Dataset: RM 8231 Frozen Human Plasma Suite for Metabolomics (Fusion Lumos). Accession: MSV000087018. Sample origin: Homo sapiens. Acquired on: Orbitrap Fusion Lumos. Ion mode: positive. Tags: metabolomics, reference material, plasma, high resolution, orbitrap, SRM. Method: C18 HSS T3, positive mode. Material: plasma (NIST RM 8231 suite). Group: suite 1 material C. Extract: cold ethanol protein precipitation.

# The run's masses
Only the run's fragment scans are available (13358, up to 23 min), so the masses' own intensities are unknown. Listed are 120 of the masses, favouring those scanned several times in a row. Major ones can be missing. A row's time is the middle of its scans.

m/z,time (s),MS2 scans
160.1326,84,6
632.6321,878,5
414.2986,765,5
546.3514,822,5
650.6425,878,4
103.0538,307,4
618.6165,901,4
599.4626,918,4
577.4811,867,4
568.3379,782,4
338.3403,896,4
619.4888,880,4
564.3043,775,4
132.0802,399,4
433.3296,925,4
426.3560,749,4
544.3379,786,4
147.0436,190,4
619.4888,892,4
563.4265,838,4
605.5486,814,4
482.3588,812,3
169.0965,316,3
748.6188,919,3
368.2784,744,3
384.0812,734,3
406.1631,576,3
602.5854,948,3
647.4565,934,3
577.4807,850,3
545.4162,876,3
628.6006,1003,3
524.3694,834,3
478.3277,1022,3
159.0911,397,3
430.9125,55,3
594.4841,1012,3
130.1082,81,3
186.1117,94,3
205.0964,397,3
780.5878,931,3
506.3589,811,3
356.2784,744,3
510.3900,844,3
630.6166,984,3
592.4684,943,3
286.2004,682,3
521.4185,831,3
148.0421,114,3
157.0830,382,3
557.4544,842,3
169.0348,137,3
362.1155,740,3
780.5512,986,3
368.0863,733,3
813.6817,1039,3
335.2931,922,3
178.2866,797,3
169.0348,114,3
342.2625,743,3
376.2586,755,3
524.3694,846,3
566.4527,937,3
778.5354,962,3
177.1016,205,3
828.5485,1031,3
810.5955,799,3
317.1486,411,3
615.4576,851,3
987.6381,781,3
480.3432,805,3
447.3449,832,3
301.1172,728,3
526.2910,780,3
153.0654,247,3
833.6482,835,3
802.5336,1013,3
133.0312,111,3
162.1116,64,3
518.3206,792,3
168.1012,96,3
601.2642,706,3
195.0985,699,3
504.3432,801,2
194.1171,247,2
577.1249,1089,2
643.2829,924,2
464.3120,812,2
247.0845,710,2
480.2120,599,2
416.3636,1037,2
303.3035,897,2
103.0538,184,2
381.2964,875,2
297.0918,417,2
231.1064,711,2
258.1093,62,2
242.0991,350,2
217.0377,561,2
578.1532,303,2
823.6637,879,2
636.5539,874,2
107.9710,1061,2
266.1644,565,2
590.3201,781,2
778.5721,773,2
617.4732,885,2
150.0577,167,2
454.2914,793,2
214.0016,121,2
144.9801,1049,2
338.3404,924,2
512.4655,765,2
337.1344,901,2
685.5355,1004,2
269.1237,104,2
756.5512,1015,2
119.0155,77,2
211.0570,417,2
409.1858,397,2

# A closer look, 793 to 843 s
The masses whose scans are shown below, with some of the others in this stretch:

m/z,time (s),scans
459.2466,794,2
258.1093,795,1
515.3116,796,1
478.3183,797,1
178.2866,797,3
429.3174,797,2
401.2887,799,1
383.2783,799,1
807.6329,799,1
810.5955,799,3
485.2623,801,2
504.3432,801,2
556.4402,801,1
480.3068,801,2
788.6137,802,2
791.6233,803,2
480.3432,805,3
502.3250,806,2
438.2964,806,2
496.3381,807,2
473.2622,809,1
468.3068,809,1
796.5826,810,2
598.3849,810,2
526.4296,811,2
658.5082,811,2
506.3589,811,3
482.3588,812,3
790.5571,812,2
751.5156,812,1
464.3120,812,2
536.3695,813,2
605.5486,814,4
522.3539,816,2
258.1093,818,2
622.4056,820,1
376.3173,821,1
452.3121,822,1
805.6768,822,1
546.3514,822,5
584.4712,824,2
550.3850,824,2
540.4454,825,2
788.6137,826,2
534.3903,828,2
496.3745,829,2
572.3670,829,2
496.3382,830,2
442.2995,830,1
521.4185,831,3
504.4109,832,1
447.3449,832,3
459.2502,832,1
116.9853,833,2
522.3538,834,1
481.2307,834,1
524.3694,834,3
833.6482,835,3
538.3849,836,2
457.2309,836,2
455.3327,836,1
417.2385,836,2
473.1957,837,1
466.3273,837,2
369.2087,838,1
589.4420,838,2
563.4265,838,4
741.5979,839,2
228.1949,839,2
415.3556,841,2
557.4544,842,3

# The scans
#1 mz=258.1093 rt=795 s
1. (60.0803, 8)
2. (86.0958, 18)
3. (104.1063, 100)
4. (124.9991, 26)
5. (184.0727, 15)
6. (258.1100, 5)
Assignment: Putatively Glycero-3-phosphocholine (C8H20NO6P, [M+H]+): C[N+](C)(C)CCOP(=O)([O-])OCC(O)CO. Class: Glycerophospholipids.
Fragment ions:
60.0803 = C3H10N+
86.0958 = C5H12N+
104.1063 = C5H14NO+
124.9991 = C2H6O4P+
184.0727 = C5H15NO4P+
258.1100 = C8H21NO6P+ (precursor)

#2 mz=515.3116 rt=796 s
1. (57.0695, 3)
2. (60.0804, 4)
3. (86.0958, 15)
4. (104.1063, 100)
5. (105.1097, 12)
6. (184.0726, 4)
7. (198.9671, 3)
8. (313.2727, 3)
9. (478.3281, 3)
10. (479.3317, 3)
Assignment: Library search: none. Formula: undetermined. By mass alone: 104.1063 C5H14NO+, 86.0958 C5H12N+. Commonly read as 104.1063 (choline), though other structures fit.

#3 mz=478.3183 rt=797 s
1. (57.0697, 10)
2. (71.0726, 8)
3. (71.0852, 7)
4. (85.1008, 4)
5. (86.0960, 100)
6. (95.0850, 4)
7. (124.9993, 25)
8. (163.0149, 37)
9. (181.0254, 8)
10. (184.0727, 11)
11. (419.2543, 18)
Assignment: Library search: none. Formula: undetermined. By mass alone: 86.0960 C5H12N+, 71.0852 C5H11+, 57.0697 C4H9+.

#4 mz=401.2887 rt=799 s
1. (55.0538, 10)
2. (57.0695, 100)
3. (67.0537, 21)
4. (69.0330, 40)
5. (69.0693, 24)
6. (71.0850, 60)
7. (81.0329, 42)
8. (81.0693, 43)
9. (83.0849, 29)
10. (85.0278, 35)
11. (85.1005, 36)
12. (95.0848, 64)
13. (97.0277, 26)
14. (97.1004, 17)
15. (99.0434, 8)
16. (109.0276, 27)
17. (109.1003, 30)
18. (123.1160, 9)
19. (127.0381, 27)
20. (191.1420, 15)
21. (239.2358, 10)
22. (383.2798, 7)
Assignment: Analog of Ascorbyl palmitate (CCCCCCCCCCCCCCCC(=O)OCC(O)C1OC(=O)C(O)=C1O); mass difference -13.9793, +H2 -O. That gives C22H40O6 ([M+H]+). Suggests a carbonyl reduced to CH2. Treat the relationship as a lead only.
Fragment ions:
55.0538 = C4H7+
57.0695 = C4H9+
67.0537 = C5H7+
69.0330 = C4H5O+
69.0693 = C5H9+
71.0850 = C5H11+
81.0329 = C5H5O+
81.0693 = C6H9+
83.0849 = C6H11+
85.0278 = C4H5O2+
85.1005 = C6H13+
95.0848 = C7H11+
97.0277 = C5H5O2+
97.1004 = C7H13+
99.0434 = C5H7O2+
109.1003 = C8H13+
123.1160 = C9H15+
127.0381 = C6H7O3+
239.2358 = C16H31O+

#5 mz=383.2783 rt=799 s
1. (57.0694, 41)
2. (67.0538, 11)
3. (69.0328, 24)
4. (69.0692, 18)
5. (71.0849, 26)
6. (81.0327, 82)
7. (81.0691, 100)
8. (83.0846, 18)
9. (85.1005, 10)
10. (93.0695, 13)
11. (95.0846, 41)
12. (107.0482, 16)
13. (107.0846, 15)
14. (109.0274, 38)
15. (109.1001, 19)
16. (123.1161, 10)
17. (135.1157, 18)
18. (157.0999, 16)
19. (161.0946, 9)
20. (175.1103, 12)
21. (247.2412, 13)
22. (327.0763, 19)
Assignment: Elutes with scan 4, and the two masses fit one molecule, C22H40O6, as [M+H]+ there and [M+H-H2O]+ here. That would make the ion C22H39O5+.
Fragment ions:
57.0694 = C4H9+
67.0538 = C5H7+
69.0328 = C4H5O+
69.0692 = C5H9+
71.0849 = C5H11+
81.0327 = C5H5O+
81.0691 = C6H9+
83.0846 = C6H11+
85.1005 = C6H13+
93.0695 = C7H9+
95.0846 = C7H11+
107.0482 = C7H7O+
107.0846 = C8H11+
109.0274 = C6H5O2+
109.1001 = C8H13+
123.1161 = C9H15+
135.1157 = C10H15+
157.0999 = C12H13+
161.0946 = C11H13O+
175.1103 = C12H15O+
247.2412 = C18H31+

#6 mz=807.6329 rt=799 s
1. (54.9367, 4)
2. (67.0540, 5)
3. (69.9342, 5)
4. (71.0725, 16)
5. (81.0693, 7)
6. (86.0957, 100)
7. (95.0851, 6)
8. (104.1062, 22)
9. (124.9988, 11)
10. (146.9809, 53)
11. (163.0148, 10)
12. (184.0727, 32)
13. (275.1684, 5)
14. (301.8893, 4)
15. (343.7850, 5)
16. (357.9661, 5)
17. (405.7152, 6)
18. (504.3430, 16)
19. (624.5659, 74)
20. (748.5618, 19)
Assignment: Likely formula C45H89N2O6P ([M+Na]+, ion C45H89N2NaO6P+). (p = 0.73).
Fragment ions:
67.0540 = C5H7+
81.0693 = C6H9+
86.0957 = C5H12N+
95.0851 = C7H11+
104.1062 = C5H14NO+
146.9809 = C2H5NaO4P+
504.3430 = C26H51NO6P+

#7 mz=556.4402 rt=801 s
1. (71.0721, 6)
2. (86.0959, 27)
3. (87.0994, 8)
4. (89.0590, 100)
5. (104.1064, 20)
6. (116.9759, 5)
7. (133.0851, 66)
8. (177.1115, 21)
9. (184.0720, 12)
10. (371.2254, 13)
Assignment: Ion formula C28H62NO9+; adduct and structure open. (p = 1.00). Likely class: Organooxygen compounds.
Fragment ions:
89.0590 = C4H9O2+
133.0851 = C6H13O3+
177.1115 = C8H17O4+
371.2254 = C16H35O9+

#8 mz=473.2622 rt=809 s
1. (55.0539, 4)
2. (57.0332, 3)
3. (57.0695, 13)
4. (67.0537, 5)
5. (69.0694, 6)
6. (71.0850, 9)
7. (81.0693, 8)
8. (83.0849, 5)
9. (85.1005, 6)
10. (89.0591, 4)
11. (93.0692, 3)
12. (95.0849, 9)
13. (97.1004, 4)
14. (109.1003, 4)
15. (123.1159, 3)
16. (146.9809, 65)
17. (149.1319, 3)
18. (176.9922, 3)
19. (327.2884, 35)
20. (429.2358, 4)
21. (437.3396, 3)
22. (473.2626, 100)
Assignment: Ion formula C22H43NaO7P+; adduct and structure open. This ion alone may not settle the call. (p = 0.96).
Fragment ions:
55.0539 = C4H7+
57.0332 = C3H5O+
57.0695 = C4H9+
67.0537 = C5H7+
69.0694 = C5H9+
71.0850 = C5H11+
81.0693 = C6H9+
83.0849 = C6H11+
85.1005 = C6H13+
89.0591 = C4H9O2+
95.0849 = C7H11+
97.1004 = C7H13+
109.1003 = C8H13+
123.1159 = C9H15+
146.9809 = C2H5NaO4P+
149.1319 = C11H17+
473.2626 = C22H43NaO7P+ (precursor)

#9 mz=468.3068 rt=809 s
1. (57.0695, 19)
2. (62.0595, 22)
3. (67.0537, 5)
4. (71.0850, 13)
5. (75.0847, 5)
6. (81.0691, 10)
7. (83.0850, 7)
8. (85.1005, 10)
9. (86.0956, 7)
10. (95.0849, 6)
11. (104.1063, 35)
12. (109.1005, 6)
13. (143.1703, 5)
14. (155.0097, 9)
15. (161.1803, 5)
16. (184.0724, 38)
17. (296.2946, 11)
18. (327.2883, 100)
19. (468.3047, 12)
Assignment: Ion formula C22H47NO7P+; adduct and structure open. (p = 1.00). Likely class: Glycerophospholipids.
Fragment ions:
57.0695 = C4H9+
62.0595 = C2H8NO+
67.0537 = C5H7+
71.0850 = C5H11+
81.0691 = C6H9+
83.0850 = C6H11+
85.1005 = C6H13+
86.0956 = C5H12N+
95.0849 = C7H11+
104.1063 = C5H14NO+
109.1005 = C8H13+
155.0097 = C3H8O5P+
184.0724 = C5H15NO4P+
327.2883 = C20H39O3+
468.3047 = C22H47NO7P+ (precursor)

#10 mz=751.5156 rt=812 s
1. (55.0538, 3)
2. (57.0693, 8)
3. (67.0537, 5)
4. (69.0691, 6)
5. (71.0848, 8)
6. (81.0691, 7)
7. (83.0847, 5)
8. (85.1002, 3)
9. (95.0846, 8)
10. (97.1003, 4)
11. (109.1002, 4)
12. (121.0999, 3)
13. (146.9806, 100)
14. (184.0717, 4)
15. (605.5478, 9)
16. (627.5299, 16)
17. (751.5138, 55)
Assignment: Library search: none. Formula: undetermined. By mass alone: 95.0846 C7H11+, 81.0691 C6H9+, 71.0848 C5H11+, 69.0691 C5H9+, 57.0693 C4H9+.

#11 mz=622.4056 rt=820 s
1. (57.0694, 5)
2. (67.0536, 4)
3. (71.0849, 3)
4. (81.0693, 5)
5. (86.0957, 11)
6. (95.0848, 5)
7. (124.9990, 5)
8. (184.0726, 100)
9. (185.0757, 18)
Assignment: A weak lead: PC 23:1;O, C31H60NO9P, [M+H]+. (p = 0.88).
Fragment ions:
57.0694 = C4H9+
81.0693 = C6H9+
86.0957 = C5H12N+
95.0848 = C7H11+
124.9990 = C2H6O4P+
184.0726 = C5H15NO4P+

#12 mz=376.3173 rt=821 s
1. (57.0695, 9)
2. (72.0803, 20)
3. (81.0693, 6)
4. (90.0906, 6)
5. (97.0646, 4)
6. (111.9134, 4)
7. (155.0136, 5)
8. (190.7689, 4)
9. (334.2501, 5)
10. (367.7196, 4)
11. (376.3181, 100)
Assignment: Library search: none. Formula: undetermined. By mass alone: 97.0646 C6H9O+, 90.0906 C4H12NO+, 81.0693 C6H9+, 72.0803 C4H10N+, 57.0695 C4H9+.

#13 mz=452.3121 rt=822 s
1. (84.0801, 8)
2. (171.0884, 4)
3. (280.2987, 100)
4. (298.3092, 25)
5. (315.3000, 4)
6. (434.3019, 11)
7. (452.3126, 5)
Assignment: A weak lead: LPE O-17:1, C22H46NO6P, [M+H]+. (p = 0.63).
Fragment ions:
84.0801 = C5H10N+
280.2987 = C19H38N+
298.3092 = C19H40NO+
452.3126 = C22H47NO6P+ (precursor)

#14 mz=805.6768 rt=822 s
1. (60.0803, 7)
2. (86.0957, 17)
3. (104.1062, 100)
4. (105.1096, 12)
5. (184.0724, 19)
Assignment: Probably PC O-37:1, C45H90NO7P, as [M+NH4]+. (p = 0.71).
Fragment ions:
60.0803 = C3H10N+
86.0957 = C5H12N+
104.1062 = C5H14NO+
184.0724 = C5H15NO4P+

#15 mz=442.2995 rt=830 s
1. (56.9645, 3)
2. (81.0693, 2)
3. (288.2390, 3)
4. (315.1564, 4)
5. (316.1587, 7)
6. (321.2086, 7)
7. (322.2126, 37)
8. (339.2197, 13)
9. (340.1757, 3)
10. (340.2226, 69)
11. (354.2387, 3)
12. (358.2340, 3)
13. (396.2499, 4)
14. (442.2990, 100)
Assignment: Best ion formula, uncertain: C26H42NaO4+. The selected precursor is its M+1 isotope peak.

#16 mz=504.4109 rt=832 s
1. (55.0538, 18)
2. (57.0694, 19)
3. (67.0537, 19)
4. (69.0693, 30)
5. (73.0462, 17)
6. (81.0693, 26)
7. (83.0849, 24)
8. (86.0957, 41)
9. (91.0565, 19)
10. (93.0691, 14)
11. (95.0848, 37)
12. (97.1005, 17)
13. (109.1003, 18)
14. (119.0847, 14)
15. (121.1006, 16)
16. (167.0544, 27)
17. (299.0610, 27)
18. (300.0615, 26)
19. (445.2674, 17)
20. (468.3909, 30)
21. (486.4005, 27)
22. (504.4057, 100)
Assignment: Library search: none. Formula: undetermined. By mass alone: 121.1006 C9H13+, 119.0847 C9H11+, 109.1003 C8H13+, 97.1005 C7H13+, 95.0848 C7H11+, 93.0691 C7H9+, 86.0957 C5H12N+, 83.0849 C6H11+, 81.0693 C6H9+, 69.0693 C5H9+, 67.0537 C5H7+, 57.0694 C4H9+, 55.0538 C4H7+.

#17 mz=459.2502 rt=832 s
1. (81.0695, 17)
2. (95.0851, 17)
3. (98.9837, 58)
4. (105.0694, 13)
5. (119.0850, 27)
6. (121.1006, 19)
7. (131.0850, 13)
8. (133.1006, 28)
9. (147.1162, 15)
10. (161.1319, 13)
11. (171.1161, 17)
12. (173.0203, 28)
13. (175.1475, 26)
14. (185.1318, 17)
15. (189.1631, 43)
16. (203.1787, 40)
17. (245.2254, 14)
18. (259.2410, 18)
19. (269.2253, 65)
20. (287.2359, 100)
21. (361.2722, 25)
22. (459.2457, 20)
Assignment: [M+H]+ of LPA 20:4, C23H39O7P. (p = 0.90).
Fragment ions:
81.0695 = C6H9+
95.0851 = C7H11+
98.9837 = H4O4P+
105.0694 = C8H9+
119.0850 = C9H11+
121.1006 = C9H13+
131.0850 = C10H11+
133.1006 = C10H13+
147.1162 = C11H15+
161.1319 = C12H17+
171.1161 = C13H15+
173.0203 = C3H10O6P+
175.1475 = C13H19+
185.1318 = C14H17+
189.1631 = C14H21+
203.1787 = C15H23+
245.2254 = C18H29+
259.2410 = C19H31+
269.2253 = C20H29+
287.2359 = C20H31O+
361.2722 = C23H37O3+
459.2457 = C23H40O7P+ (precursor)

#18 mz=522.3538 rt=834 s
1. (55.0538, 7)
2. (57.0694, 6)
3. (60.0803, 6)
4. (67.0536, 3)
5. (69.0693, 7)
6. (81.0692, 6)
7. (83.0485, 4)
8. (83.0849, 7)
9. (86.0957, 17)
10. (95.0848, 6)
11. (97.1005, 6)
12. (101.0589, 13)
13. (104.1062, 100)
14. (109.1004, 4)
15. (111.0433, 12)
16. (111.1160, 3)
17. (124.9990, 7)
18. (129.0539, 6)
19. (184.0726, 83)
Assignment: Level 3: LPC 18:1 | C26H52NO7P | [M+H]+.
Fragment ions:
55.0538 = C4H7+
57.0694 = C4H9+
60.0803 = C3H10N+
69.0693 = C5H9+
81.0692 = C6H9+
83.0485 = C5H7O+
83.0849 = C6H11+
86.0957 = C5H12N+
95.0848 = C7H11+
97.1005 = C7H13+
101.0589 = C5H9O2+
104.1062 = C5H14NO+
111.0433 = C6H7O2+
124.9990 = C2H6O4P+
129.0539 = C6H9O3+
184.0726 = C5H15NO4P+

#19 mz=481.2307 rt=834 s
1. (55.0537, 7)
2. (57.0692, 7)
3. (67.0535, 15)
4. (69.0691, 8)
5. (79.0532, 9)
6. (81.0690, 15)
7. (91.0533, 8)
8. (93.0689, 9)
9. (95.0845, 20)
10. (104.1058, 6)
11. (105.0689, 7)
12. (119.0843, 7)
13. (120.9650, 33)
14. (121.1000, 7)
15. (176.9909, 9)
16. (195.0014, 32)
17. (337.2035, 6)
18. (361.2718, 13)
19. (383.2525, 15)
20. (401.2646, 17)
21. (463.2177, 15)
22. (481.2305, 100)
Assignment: Comes out with scan 17, and the two masses fit one molecule, C23H39O7P, as [M+H]+ there and [M+Na]+ here. That would make the ion C23H39NaO7P+.
Fragment ions:
55.0537 = C4H7+
57.0692 = C4H9+
67.0535 = C5H7+
69.0691 = C5H9+
79.0532 = C6H7+
81.0690 = C6H9+
91.0533 = C7H7+
93.0689 = C7H9+
95.0845 = C7H11+
105.0689 = C8H9+
119.0843 = C9H11+
121.1000 = C9H13+
176.9909 = C3H7NaO5P+
195.0014 = C3H9NaO6P+
383.2525 = C23H36NaO3+
401.2646 = C23H38NaO4+
463.2177 = C23H37NaO6P+
481.2305 = C23H39NaO7P+ (precursor)

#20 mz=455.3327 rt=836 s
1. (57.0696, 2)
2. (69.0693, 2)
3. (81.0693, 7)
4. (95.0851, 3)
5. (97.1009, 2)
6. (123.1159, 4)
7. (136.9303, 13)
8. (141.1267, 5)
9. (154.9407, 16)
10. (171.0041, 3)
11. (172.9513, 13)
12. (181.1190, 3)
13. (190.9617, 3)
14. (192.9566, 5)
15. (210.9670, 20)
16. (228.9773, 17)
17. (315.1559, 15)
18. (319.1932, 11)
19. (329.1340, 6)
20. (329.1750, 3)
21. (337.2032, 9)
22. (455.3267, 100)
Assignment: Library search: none. Formula: undetermined. By mass alone: 141.1267 C9H17O+, 123.1159 C9H15+, 97.1009 C7H13+, 95.0851 C7H11+, 81.0693 C6H9+, 69.0693 C5H9+, 57.0696 C4H9+.

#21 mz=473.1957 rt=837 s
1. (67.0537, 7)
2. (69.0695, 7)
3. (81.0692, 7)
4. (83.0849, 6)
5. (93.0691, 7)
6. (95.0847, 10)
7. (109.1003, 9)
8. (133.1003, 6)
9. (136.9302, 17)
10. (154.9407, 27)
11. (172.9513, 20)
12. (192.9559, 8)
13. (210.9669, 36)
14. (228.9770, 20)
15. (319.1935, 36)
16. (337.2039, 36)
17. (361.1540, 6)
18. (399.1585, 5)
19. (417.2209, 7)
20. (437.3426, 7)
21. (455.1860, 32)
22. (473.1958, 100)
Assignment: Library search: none. Formula: undetermined. By mass alone: 133.1003 C10H13+, 109.1003 C8H13+, 95.0847 C7H11+, 93.0691 C7H9+, 83.0849 C6H11+, 81.0692 C6H9+, 69.0695 C5H9+, 67.0537 C5H7+.

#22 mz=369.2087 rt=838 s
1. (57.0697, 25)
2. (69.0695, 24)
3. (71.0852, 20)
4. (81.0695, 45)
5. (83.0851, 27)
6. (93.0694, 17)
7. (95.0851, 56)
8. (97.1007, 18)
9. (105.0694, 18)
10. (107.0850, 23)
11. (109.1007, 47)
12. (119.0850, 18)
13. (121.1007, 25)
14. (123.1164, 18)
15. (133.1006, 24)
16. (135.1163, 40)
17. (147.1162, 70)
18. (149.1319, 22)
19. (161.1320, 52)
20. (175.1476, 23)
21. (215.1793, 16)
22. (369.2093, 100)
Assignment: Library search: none. Formula: undetermined. By mass alone: 149.1319 C11H17+, 147.1162 C11H15+, 135.1163 C10H15+, 133.1006 C10H13+, 123.1164 C9H15+, 121.1007 C9H13+, 119.0850 C9H11+, 109.1007 C8H13+, 107.0850 C8H11+, 105.0694 C8H9+, 97.1007 C7H13+, 95.0851 C7H11+, 93.0694 C7H9+, 83.0851 C6H11+, 81.0695 C6H9+, 71.0852 C5H11+, 69.0695 C5H9+, 57.0697 C4H9+.

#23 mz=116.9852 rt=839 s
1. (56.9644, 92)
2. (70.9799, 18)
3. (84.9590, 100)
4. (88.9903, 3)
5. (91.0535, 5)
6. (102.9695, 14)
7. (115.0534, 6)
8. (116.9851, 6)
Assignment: Likely inorganic or metal-containing ion. (p = 0.80)

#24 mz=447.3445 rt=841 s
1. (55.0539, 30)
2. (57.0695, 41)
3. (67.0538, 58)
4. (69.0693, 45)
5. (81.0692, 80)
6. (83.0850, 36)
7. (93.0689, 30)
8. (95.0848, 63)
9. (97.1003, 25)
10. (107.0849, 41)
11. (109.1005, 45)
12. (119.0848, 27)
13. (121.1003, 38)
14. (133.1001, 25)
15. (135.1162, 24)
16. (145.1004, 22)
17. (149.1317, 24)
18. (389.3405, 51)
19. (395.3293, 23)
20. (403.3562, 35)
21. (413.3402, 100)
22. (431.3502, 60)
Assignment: Ion formula C28H47O4+; adduct and structure open. (p = 0.94).
Fragment ions:
55.0539 = C4H7+
57.0695 = C4H9+
67.0538 = C5H7+
69.0693 = C5H9+
81.0692 = C6H9+
83.0850 = C6H11+
93.0689 = C7H9+
95.0848 = C7H11+
97.1003 = C7H13+
107.0849 = C8H11+
109.1005 = C8H13+
119.0848 = C9H11+
121.1003 = C9H13+
133.1001 = C10H13+
135.1162 = C10H15+
145.1004 = C11H13+
149.1317 = C11H17+

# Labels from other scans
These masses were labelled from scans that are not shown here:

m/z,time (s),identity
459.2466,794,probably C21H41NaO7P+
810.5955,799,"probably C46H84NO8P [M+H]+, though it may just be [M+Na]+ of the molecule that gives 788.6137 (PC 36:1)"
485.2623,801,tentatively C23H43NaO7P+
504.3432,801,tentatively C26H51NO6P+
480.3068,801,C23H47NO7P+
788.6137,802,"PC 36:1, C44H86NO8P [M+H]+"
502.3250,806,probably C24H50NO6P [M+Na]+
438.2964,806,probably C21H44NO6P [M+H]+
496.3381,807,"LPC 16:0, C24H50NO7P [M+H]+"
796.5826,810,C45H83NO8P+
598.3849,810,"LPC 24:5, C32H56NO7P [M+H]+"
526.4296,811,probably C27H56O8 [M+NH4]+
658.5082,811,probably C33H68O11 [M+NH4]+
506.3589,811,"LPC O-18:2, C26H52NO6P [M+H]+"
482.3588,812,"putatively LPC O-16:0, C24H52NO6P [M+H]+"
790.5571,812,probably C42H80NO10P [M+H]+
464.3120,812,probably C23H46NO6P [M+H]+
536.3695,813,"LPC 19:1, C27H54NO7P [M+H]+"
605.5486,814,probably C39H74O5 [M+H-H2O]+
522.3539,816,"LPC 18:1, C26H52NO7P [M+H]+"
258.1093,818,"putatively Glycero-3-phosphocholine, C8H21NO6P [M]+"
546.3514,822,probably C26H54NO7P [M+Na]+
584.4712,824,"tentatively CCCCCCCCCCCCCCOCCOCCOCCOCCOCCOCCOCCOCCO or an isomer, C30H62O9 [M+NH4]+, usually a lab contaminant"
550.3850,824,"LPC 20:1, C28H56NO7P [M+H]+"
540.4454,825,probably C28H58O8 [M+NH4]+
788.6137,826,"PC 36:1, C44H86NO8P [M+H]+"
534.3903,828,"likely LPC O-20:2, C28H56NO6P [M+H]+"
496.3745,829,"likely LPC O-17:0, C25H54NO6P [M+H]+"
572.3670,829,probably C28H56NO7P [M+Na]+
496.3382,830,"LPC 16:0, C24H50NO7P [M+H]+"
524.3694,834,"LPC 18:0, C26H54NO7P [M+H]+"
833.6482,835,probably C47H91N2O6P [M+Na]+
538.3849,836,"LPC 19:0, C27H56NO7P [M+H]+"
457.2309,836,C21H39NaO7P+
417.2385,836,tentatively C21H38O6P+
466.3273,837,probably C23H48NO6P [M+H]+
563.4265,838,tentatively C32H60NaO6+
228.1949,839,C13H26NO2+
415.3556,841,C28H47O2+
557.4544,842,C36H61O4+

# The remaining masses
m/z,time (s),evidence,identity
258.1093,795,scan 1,"putatively Glycero-3-phosphocholine, C8H20NO6P [M+H]+"
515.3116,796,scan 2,no label
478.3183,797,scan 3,no label
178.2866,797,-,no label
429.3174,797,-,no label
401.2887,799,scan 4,probably C22H40O6 [M+H]+
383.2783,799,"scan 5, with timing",probably [M+H-H2O]+ of the molecule that gives 401.2887 (C22H40O6)
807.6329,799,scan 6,probably C45H89N2O6P [M+Na]+
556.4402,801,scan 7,C28H62NO9+
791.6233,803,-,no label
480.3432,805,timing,probably [M+H]+ of the molecule that gives 502.3250 (C24H50NO6P)
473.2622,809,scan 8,probably C22H43NaO7P+
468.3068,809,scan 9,C22H47NO7P+
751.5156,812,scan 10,no label
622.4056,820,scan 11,"tentatively PC 23:1;O, C31H60NO9P [M+H]+"
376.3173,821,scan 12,no label
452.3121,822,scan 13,"tentatively LPE O-17:1, C22H46NO6P [M+H]+"
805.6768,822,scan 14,"likely PC O-37:1, C45H90NO7P [M+NH4]+"
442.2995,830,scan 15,perhaps an isotope peak of C26H42NaO4+
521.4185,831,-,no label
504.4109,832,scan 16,no label
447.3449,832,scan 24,C28H47O4+
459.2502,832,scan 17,"LPA 20:4, C23H39O7P [M+H]+"
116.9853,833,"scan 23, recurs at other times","probably an inorganic or metal-containing ion (perhaps background, or a peak's tail)"
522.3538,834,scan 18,"LPC 18:1, C26H52NO7P [M+H]+"
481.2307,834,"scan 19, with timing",probably [M+Na]+ of the molecule that gives 459.2502 (LPA 20:4)
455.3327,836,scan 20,no label
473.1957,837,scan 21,no label
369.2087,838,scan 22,no label
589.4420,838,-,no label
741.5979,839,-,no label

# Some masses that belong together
- At 799 s, 2 masses probably come from one molecule, C22H40O6: 401.2887 [M+H]+ and 383.2783 [M+H-H2O]+.
- At 806 s, 2 masses probably come from one molecule, C24H50NO6P: 502.3250 [M+Na]+ and 480.3432 [M+H]+.
- At 832 s, 2 masses probably come from one molecule, LPA 20:4 (C23H39O7P): 459.2502 [M+H]+ and 481.2307 [M+Na]+.